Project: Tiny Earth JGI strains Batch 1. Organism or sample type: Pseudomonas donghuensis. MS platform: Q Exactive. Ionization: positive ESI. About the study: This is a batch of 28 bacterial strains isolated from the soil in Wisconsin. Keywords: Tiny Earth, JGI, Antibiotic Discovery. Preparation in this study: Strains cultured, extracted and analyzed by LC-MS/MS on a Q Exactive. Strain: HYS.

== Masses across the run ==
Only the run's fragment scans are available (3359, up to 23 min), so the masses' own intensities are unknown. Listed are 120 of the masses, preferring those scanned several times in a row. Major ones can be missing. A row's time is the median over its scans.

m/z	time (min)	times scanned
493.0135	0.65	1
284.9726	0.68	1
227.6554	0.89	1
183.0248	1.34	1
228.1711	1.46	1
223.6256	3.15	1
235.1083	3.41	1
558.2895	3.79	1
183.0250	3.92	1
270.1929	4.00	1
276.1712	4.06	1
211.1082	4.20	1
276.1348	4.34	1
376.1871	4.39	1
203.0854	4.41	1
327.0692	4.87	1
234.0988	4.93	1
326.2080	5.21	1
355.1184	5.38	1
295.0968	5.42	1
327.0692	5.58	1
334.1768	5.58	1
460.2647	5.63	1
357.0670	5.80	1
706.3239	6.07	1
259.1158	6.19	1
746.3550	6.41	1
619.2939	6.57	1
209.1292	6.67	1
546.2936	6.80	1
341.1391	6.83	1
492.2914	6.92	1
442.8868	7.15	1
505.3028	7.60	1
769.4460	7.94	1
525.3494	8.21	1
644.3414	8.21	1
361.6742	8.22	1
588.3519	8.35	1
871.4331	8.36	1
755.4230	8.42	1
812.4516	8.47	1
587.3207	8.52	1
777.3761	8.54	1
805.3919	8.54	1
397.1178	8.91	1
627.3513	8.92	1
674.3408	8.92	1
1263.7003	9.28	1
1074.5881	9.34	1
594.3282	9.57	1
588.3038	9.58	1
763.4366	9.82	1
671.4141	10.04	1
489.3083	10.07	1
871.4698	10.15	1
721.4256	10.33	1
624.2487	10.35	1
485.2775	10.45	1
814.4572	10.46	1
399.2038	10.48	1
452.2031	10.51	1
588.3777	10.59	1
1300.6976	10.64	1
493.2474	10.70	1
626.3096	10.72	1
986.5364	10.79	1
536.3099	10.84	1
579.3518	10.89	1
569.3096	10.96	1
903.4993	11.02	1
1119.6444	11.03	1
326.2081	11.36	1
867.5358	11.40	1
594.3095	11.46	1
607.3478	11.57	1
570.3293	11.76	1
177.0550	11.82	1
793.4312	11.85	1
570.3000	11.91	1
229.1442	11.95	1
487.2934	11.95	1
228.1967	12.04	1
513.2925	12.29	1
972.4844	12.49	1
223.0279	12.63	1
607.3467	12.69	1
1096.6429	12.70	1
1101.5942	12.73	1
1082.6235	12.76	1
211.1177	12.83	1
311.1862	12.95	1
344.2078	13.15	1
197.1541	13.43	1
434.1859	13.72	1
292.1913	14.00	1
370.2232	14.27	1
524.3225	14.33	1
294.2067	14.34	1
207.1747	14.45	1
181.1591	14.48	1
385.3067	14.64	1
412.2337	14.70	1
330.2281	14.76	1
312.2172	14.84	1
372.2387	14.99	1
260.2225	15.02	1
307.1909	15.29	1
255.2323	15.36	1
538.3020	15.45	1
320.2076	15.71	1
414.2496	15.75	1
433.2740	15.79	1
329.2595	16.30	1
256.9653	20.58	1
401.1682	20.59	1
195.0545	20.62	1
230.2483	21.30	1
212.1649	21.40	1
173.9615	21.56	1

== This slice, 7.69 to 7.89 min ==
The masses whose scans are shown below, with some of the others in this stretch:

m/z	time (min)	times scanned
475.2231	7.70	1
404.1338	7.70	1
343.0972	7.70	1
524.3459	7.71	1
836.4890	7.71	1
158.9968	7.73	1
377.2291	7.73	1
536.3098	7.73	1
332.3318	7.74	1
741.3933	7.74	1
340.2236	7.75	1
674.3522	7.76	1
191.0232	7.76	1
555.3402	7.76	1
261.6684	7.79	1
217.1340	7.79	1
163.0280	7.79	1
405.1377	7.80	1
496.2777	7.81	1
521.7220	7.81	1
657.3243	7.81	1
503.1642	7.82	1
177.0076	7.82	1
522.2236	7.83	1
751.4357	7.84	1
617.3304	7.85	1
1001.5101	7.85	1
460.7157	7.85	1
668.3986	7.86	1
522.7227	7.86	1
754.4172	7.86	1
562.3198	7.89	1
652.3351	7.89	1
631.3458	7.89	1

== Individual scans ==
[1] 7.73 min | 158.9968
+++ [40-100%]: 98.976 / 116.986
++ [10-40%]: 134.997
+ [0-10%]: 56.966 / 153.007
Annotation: Reads as inorganic or metal-containing ion.

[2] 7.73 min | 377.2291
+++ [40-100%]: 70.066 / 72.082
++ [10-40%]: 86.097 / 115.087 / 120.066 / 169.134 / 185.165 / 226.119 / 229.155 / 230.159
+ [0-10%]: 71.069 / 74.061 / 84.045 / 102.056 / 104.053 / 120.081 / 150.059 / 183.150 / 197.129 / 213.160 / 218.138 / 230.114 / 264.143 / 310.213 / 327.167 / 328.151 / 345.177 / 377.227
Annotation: Ion formula probably C17H33N2O7+. This spectrum alone may not be enough to confirm it.
Fragment ions: m/z 70.066 C4H8N+; m/z 72.082 C4H10N+; m/z 74.061 C3H8NO+; m/z 84.045 C4H6NO+; m/z 86.097 C5H12N+; m/z 102.056 C4H8NO2+; m/z 115.087 C5H11N2O+; m/z 120.066 C4H10NO3+; m/z 120.081 C8H10N+; m/z 169.134 C9H17N2O+; m/z 183.150 C10H19N2O+; m/z 185.165 C10H21N2O+; m/z 197.129 C10H17N2O2+; m/z 213.160 C11H21N2O2+; m/z 229.155 C11H21N2O3+; m/z 377.227 C17H33N2O7+ (precursor)

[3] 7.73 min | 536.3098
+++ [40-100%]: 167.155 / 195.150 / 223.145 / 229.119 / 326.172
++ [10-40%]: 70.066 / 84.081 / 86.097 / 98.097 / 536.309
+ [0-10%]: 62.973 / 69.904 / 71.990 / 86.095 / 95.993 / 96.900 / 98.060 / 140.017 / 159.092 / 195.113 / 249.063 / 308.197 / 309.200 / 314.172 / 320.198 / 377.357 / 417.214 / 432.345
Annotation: Ion formula probably C26H42N5O7+.
Fragment ions: m/z 70.066 C4H8N+; m/z 84.081 C5H10N+; m/z 86.097 C5H12N+; m/z 98.097 C6H12N+; m/z 167.155 C10H19N2+; m/z 195.150 C11H19N2O+; m/z 223.145 C12H19N2O2+; m/z 229.119 C10H17N2O4+; m/z 320.198 C17H26N3O3+; m/z 326.172 C15H24N3O5+; m/z 536.309 C26H42N5O7+ (precursor)

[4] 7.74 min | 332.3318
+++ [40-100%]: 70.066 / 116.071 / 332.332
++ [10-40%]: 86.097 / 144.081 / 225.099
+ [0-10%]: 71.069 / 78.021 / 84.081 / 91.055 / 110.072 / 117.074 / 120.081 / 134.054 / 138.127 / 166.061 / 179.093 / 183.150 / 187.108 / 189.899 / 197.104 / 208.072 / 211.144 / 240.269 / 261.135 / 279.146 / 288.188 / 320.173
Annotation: Ion formula probably C23H42N+. This spectrum alone may not be enough to confirm it.

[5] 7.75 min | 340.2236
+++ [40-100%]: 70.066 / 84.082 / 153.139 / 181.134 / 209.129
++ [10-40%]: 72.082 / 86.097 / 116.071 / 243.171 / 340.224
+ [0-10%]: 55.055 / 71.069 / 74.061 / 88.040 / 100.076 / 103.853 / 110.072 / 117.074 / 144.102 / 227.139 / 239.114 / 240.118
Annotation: C17H30N3O4+; most likely C17H29N3O4 as [M+H]+. No structure assigned.
Fragment ions: m/z 70.066 C4H8N+; m/z 72.082 C4H10N+; m/z 84.082 C5H10N+; m/z 86.097 C5H12N+; m/z 110.072 C5H8N3+; m/z 116.071 C5H10NO2+; m/z 153.139 C9H17N2+; m/z 181.134 C10H17N2O+; m/z 209.129 C11H17N2O2+; m/z 243.171 C12H23N2O3+ (C5H7NO lost); m/z 340.224 C17H30N3O4+ (precursor)

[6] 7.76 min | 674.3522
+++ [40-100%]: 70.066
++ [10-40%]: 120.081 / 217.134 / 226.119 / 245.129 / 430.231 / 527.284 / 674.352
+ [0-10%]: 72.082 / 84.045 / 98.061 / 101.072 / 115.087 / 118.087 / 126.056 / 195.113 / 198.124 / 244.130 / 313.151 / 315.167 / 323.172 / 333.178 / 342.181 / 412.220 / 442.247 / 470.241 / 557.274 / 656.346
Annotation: Tentatively CC(C)C(NC(=O)C(CO)NC(=O)C(CCC(N)=O)NC(=O)C1CCCN1C(=O)C1CCCN1C(=O)C(N)Cc1ccccc1)C(=O)O or a related isomer (C32H47N7O9, [M+H]+).
Fragment ions: m/z 70.066 C4H8N+; m/z 98.061 C5H8NO+; m/z 101.072 C4H9N2O+; m/z 115.087 C5H11N2O+; m/z 120.081 C8H10N+; m/z 126.056 C6H8NO2+; m/z 195.113 C10H15N2O2+; m/z 198.124 C9H16N3O2+; m/z 217.134 C13H17N2O+; m/z 226.119 C10H16N3O3+; m/z 245.129 C14H17N2O2+; m/z 430.231 C18H32N5O7+; m/z 527.284 C23H39N6O8+; m/z 674.352 C32H48N7O9+ (precursor)

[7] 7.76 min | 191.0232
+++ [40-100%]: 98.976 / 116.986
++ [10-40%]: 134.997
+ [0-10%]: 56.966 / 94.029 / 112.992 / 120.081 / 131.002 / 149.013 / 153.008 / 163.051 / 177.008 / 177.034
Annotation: Likely calcium adduct ion: CaC5H11O5+.

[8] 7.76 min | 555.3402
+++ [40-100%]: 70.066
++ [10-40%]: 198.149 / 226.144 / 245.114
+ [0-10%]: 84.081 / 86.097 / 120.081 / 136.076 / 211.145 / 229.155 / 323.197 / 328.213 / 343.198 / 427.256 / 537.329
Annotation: Small ions: 136.076 C8H10NO+, 86.097 C5H12N+. No formula scored well. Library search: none.

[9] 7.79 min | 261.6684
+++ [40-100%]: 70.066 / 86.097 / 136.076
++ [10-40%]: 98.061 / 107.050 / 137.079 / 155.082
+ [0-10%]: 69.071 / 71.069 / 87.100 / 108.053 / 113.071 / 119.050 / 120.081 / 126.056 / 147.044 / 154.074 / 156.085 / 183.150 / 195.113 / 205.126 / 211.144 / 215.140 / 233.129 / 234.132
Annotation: No formula scored well. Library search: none.

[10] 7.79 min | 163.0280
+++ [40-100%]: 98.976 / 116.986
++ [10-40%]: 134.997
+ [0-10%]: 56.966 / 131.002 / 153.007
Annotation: Reads as inorganic or metal-containing ion.

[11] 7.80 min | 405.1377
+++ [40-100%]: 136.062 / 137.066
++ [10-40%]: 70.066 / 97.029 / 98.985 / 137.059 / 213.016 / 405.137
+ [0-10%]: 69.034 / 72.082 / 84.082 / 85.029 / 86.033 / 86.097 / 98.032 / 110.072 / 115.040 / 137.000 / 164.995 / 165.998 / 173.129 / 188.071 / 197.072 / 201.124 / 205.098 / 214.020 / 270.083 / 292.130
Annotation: C14H23N5O7P+; most likely C14H22N5O7P as [M+H]+. No structure assigned. What was isolated is the M+1 isotope of that ion.

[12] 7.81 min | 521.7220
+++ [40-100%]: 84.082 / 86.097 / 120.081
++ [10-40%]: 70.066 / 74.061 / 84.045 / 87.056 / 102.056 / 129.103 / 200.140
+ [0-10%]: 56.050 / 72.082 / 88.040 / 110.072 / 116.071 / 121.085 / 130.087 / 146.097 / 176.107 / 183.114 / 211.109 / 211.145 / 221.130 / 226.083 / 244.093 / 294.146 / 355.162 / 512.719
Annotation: Small ions: 146.097 C10H12N+, 130.087 C6H12NO2+, 129.103 C6H13N2O+, 120.081 C8H10N+, 102.056 C4H8NO2+, 88.040 C3H6NO2+, 86.097 C5H12N+. No formula scored well. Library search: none.

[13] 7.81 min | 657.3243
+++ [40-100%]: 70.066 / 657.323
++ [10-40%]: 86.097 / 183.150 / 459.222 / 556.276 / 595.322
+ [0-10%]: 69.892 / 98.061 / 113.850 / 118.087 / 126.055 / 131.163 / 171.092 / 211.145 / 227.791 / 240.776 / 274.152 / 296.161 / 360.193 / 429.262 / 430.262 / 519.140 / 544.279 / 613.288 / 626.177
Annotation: C30H46N6NaO9+; most likely C30H46N6O9 as [M+Na]+. No structure assigned. This scan alone may not settle the call.
Fragment ions: m/z 70.066 C4H8N+; m/z 86.097 C5H12N+; m/z 98.061 C5H8NO+; m/z 118.087 C5H12NO2+; m/z 126.055 C6H8NO2+; m/z 171.092 C11H11N2+; m/z 183.150 C10H19N2O+; m/z 211.145 C11H19N2O2+; m/z 274.152 C10H20N5O4+; m/z 296.161 C14H22N3O4+; m/z 360.193 C19H26N3O4+; m/z 544.279 C27H38N5O7+; m/z 556.276 C26H39N5NaO7+; m/z 595.322 C29H44N6NaO6+ (CH2O3 lost); m/z 613.288 C29H42N4NaO9+ (CH4N2 lost); m/z 657.323 C30H46N6NaO9+ (precursor)

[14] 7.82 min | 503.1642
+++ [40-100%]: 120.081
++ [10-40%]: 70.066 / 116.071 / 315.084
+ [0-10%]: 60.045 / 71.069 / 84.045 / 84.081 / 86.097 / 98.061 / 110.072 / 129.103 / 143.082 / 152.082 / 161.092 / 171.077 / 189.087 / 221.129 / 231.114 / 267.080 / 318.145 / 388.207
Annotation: Small ions: 143.082 C6H11N2O2+, 120.081 C8H10N+, 116.071 C5H10NO2+. No formula scored well. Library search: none.

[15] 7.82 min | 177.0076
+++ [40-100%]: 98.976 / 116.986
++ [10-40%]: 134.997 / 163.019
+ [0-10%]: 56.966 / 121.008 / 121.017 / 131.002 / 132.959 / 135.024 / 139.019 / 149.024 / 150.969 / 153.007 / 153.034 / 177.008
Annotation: Likely calcium adduct ion: CaC4H9O5+.

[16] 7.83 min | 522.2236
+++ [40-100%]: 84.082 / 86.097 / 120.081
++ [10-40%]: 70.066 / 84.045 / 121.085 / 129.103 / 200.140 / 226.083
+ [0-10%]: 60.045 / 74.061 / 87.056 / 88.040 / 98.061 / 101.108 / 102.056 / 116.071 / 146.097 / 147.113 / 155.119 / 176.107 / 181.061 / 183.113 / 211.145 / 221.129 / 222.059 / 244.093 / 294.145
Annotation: Small ions: 146.097 C10H12N+, 129.103 C6H13N2O+, 120.081 C8H10N+, 102.056 C4H8NO2+, 86.097 C5H12N+, 84.082 C5H10N+, 84.045 C4H6NO+, 74.061 C3H8NO+. No formula scored well. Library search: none.

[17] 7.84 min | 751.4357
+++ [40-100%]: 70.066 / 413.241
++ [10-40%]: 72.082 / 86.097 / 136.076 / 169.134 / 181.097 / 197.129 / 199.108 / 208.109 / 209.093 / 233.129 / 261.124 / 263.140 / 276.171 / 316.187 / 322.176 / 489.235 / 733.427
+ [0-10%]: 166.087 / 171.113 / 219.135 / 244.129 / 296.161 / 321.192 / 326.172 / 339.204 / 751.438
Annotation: Ion formula probably C35H59N8O10+.
Fragment ions: m/z 70.066 C4H8N+; m/z 72.082 C4H10N+; m/z 86.097 C5H12N+; m/z 136.076 C8H10NO+; m/z 166.087 C9H12NO2+; m/z 169.134 C9H17N2O+; m/z 171.113 C8H15N2O2+; m/z 181.097 C9H13N2O2+; m/z 197.129 C10H17N2O2+; m/z 199.108 C9H15N2O3+; m/z 208.109 C10H14N3O2+; m/z 209.093 C10H13N2O3+; m/z 219.135 C9H19N2O4+; m/z 233.129 C13H17N2O2+; m/z 244.129 C10H18N3O4+; m/z 261.124 C14H17N2O3+; m/z 263.140 C14H19N2O3+; m/z 276.171 C15H22N3O2+; m/z 296.161 C14H22N3O4+; m/z 316.187 C14H26N3O5+; m/z 321.192 C15H29O7+; m/z 322.176 C16H24N3O4+; m/z 326.172 C15H24N3O5+; m/z 489.235 C24H33N4O7+; m/z 733.427 C35H57N8O9+ (H2O lost); m/z 751.438 C35H59N8O10+ (precursor)

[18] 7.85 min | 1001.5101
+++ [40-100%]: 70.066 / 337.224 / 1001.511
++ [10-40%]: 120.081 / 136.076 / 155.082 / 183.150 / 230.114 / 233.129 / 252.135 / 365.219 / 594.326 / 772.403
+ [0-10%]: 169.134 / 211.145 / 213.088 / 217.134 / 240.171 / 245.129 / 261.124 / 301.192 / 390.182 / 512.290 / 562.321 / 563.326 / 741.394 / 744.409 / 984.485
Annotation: Tentatively CCC(C)C(NC(=O)C1CCCN1C(=O)CNC(=O)C1CCCN1C(=O)C(Cc1ccccc1)NC(=O)C1CCCN1C(=O)C(N)Cc1ccc(O)cc1)C(=O)N1CCCC1C(=O)NC(CC(N)=O)C(=O)O or a related isomer (C50H68N10O12, [M+H]+).
Fragment ions: m/z 70.066 C4H8N+; m/z 120.081 C8H10N+; m/z 136.076 C8H10NO+; m/z 155.082 C7H11N2O2+; m/z 169.134 C9H17N2O+; m/z 183.150 C10H19N2O+; m/z 211.145 C11H19N2O2+; m/z 213.088 C9H13N2O4+; m/z 217.134 C13H17N2O+; m/z 230.114 C9H16N3O4+; m/z 233.129 C13H17N2O2+; m/z 240.171 C12H22N3O2+; m/z 245.129 C14H17N2O2+; m/z 252.135 C12H18N3O3+; m/z 261.124 C14H17N2O3+; m/z 301.192 C18H25N2O2+; m/z 390.182 C23H24N3O3+; m/z 984.485 C50H66N9O12+ (NH3 lost); m/z 1001.511 C50H69N10O12+ (precursor)
Chance of each structure for C50H68N10O12 [M+H]+: CCC(C)C(NC(=O)C1CCCN1C(=O)CNC(=O)C1CCCN1C(=O)C(Cc1ccccc1)NC(=O)C1CCCN1C(=O)C(N)Cc1ccc(O)cc1)C(=O)N1CCCC1C(=O)NC(CC(N)=O)C(=O)O, p=0.41; other, p=0.59

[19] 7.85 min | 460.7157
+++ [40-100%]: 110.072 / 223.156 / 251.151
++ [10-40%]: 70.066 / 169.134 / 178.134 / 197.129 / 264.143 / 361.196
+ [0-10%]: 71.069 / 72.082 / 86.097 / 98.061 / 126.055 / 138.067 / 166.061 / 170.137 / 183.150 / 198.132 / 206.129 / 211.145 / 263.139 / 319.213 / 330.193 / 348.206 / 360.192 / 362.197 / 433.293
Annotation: Small ions: 169.134 C9H17N2O+, 138.067 C6H8N3O+, 110.072 C5H8N3+, 86.097 C5H12N+. No formula scored well. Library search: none.

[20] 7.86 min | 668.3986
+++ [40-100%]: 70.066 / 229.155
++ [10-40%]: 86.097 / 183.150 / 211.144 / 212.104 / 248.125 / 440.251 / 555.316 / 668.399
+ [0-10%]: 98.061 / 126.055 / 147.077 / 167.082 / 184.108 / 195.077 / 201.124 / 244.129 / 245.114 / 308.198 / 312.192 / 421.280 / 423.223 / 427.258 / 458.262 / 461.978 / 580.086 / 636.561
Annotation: Tentatively CCC(C)C(N)C(=O)N1CCCC1C(=O)N1CCCC1C(=O)NC(CC(C)C)C(=O)NC(C(=O)NC(CCC(N)=O)C(=O)O)C(C)O or a related isomer (C31H53N7O9, [M+H]+). Class: Polypeptides.
Fragment ions: m/z 70.066 C4H8N+; m/z 86.097 C5H12N+; m/z 98.061 C5H8NO+; m/z 126.055 C6H8NO2+; m/z 147.077 C5H11N2O3+; m/z 167.082 C8H11N2O2+; m/z 183.150 C10H19N2O+; m/z 184.108 C8H14N3O2+; m/z 195.077 C9H11N2O3+; m/z 201.124 C9H17N2O3+; m/z 211.144 C11H19N2O2+; m/z 212.104 C9H14N3O3+; m/z 229.155 C11H21N2O3+; m/z 245.114 C10H17N2O5+; m/z 248.125 C9H18N3O5+; m/z 308.198 C16H26N3O3+; m/z 312.192 C15H26N3O4+; m/z 440.251 C20H34N5O6+; m/z 458.262 C20H36N5O7+; m/z 555.316 C25H43N6O8+; m/z 668.399 C31H54N7O9+ (precursor)

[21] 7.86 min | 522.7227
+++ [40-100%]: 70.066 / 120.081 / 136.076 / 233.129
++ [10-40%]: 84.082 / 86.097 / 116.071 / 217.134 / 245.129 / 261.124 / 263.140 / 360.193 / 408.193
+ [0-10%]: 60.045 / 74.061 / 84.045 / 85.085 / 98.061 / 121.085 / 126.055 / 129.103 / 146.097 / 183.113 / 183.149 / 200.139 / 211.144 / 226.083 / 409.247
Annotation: Small ions: 136.076 C8H10NO+, 129.103 C6H13N2O+, 120.081 C8H10N+, 116.071 C5H10NO2+, 86.097 C5H12N+, 84.082 C5H10N+. No formula scored well. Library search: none.

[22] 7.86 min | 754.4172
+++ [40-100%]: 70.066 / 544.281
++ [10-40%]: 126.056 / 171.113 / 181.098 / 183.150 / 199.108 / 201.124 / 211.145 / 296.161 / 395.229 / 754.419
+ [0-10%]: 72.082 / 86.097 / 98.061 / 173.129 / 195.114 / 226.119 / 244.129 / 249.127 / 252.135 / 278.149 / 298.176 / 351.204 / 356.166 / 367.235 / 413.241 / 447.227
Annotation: C35H60N7O9S+; most likely C35H59N7O9S as [M+H]+. No structure assigned.
Fragment ions: m/z 70.066 C4H8N+; m/z 72.082 C4H10N+; m/z 126.056 C6H8NO2+; m/z 171.113 C8H15N2O2+; m/z 173.129 C8H17N2O2+; m/z 181.098 C9H13N2O2+; m/z 183.150 C10H19N2O+; m/z 195.114 C10H15N2O2+; m/z 199.108 C9H15N2O3+; m/z 201.124 C9H17N2O3+; m/z 211.145 C11H19N2O2+; m/z 226.119 C10H16N3O3+; m/z 296.161 C14H22N3O4+; m/z 754.419 C35H60N7O9S+ (precursor)

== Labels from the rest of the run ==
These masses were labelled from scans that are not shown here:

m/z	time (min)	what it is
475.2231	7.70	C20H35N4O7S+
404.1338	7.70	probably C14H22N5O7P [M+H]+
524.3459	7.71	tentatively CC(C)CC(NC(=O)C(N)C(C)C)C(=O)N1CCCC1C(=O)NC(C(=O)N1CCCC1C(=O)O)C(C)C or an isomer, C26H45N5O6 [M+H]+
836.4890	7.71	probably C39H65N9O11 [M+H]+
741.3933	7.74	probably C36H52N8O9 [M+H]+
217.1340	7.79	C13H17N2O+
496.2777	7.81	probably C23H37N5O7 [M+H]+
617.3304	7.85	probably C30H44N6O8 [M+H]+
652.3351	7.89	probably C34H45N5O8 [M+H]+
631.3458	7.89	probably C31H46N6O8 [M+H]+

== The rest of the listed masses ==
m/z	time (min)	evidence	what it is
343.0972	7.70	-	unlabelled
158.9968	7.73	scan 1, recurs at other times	probably an inorganic or metal-containing ion (perhaps background, or a peak's tail)
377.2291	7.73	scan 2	tentatively C17H33N2O7+
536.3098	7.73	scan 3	tentatively C26H42N5O7+
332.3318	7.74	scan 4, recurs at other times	tentatively C23H42N+ (perhaps background, or a peak's tail)
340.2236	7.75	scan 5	probably C17H29N3O4 [M+H]+
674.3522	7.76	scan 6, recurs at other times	tentatively CC(C)C(NC(=O)C(CO)NC(=O)C(CCC(N)=O)NC(=O)C1CCCN1C(=O)C1CCCN1C(=O)C(N)Cc1ccccc1)C(=O)O or an isomer, C32H47N7O9 [M+H]+ (perhaps background, or a peak's tail)
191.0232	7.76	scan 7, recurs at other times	probably a calcium adduct ion (perhaps background, or a peak's tail)
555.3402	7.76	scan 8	unlabelled
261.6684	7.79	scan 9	unlabelled
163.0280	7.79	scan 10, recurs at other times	probably an inorganic or metal-containing ion (perhaps background, or a peak's tail)
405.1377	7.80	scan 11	perhaps an isotope peak of C14H23N5O7P+
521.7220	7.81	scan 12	unlabelled
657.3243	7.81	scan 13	probably C30H46N6O9 [M+Na]+
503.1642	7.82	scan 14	unlabelled
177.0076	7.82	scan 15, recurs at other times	probably a calcium adduct ion (perhaps background, or a peak's tail)
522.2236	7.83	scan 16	unlabelled
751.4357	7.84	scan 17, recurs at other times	tentatively C35H59N8O10+ (perhaps background, or a peak's tail)
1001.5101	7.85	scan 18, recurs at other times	tentatively CCC(C)C(NC(=O)C1CCCN1C(=O)CNC(=O)C1CCCN1C(=O)C(Cc1ccccc1)NC(=O)C1CCCN1C(=O)C(N)Cc1ccc(O)cc1)C(=O)N1CCCC1C(=O)NC(CC(N)=O)C(=O)O or an isomer, C50H68N10O12 [M+H]+ (perhaps background, or a peak's tail)
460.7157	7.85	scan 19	unlabelled
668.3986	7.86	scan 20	tentatively CCC(C)C(N)C(=O)N1CCCC1C(=O)N1CCCC1C(=O)NC(CC(C)C)C(=O)NC(C(=O)NC(CCC(N)=O)C(=O)O)C(C)O or an isomer, C31H53N7O9 [M+H]+
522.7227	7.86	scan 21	unlabelled
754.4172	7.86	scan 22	probably C35H59N7O9S [M+H]+
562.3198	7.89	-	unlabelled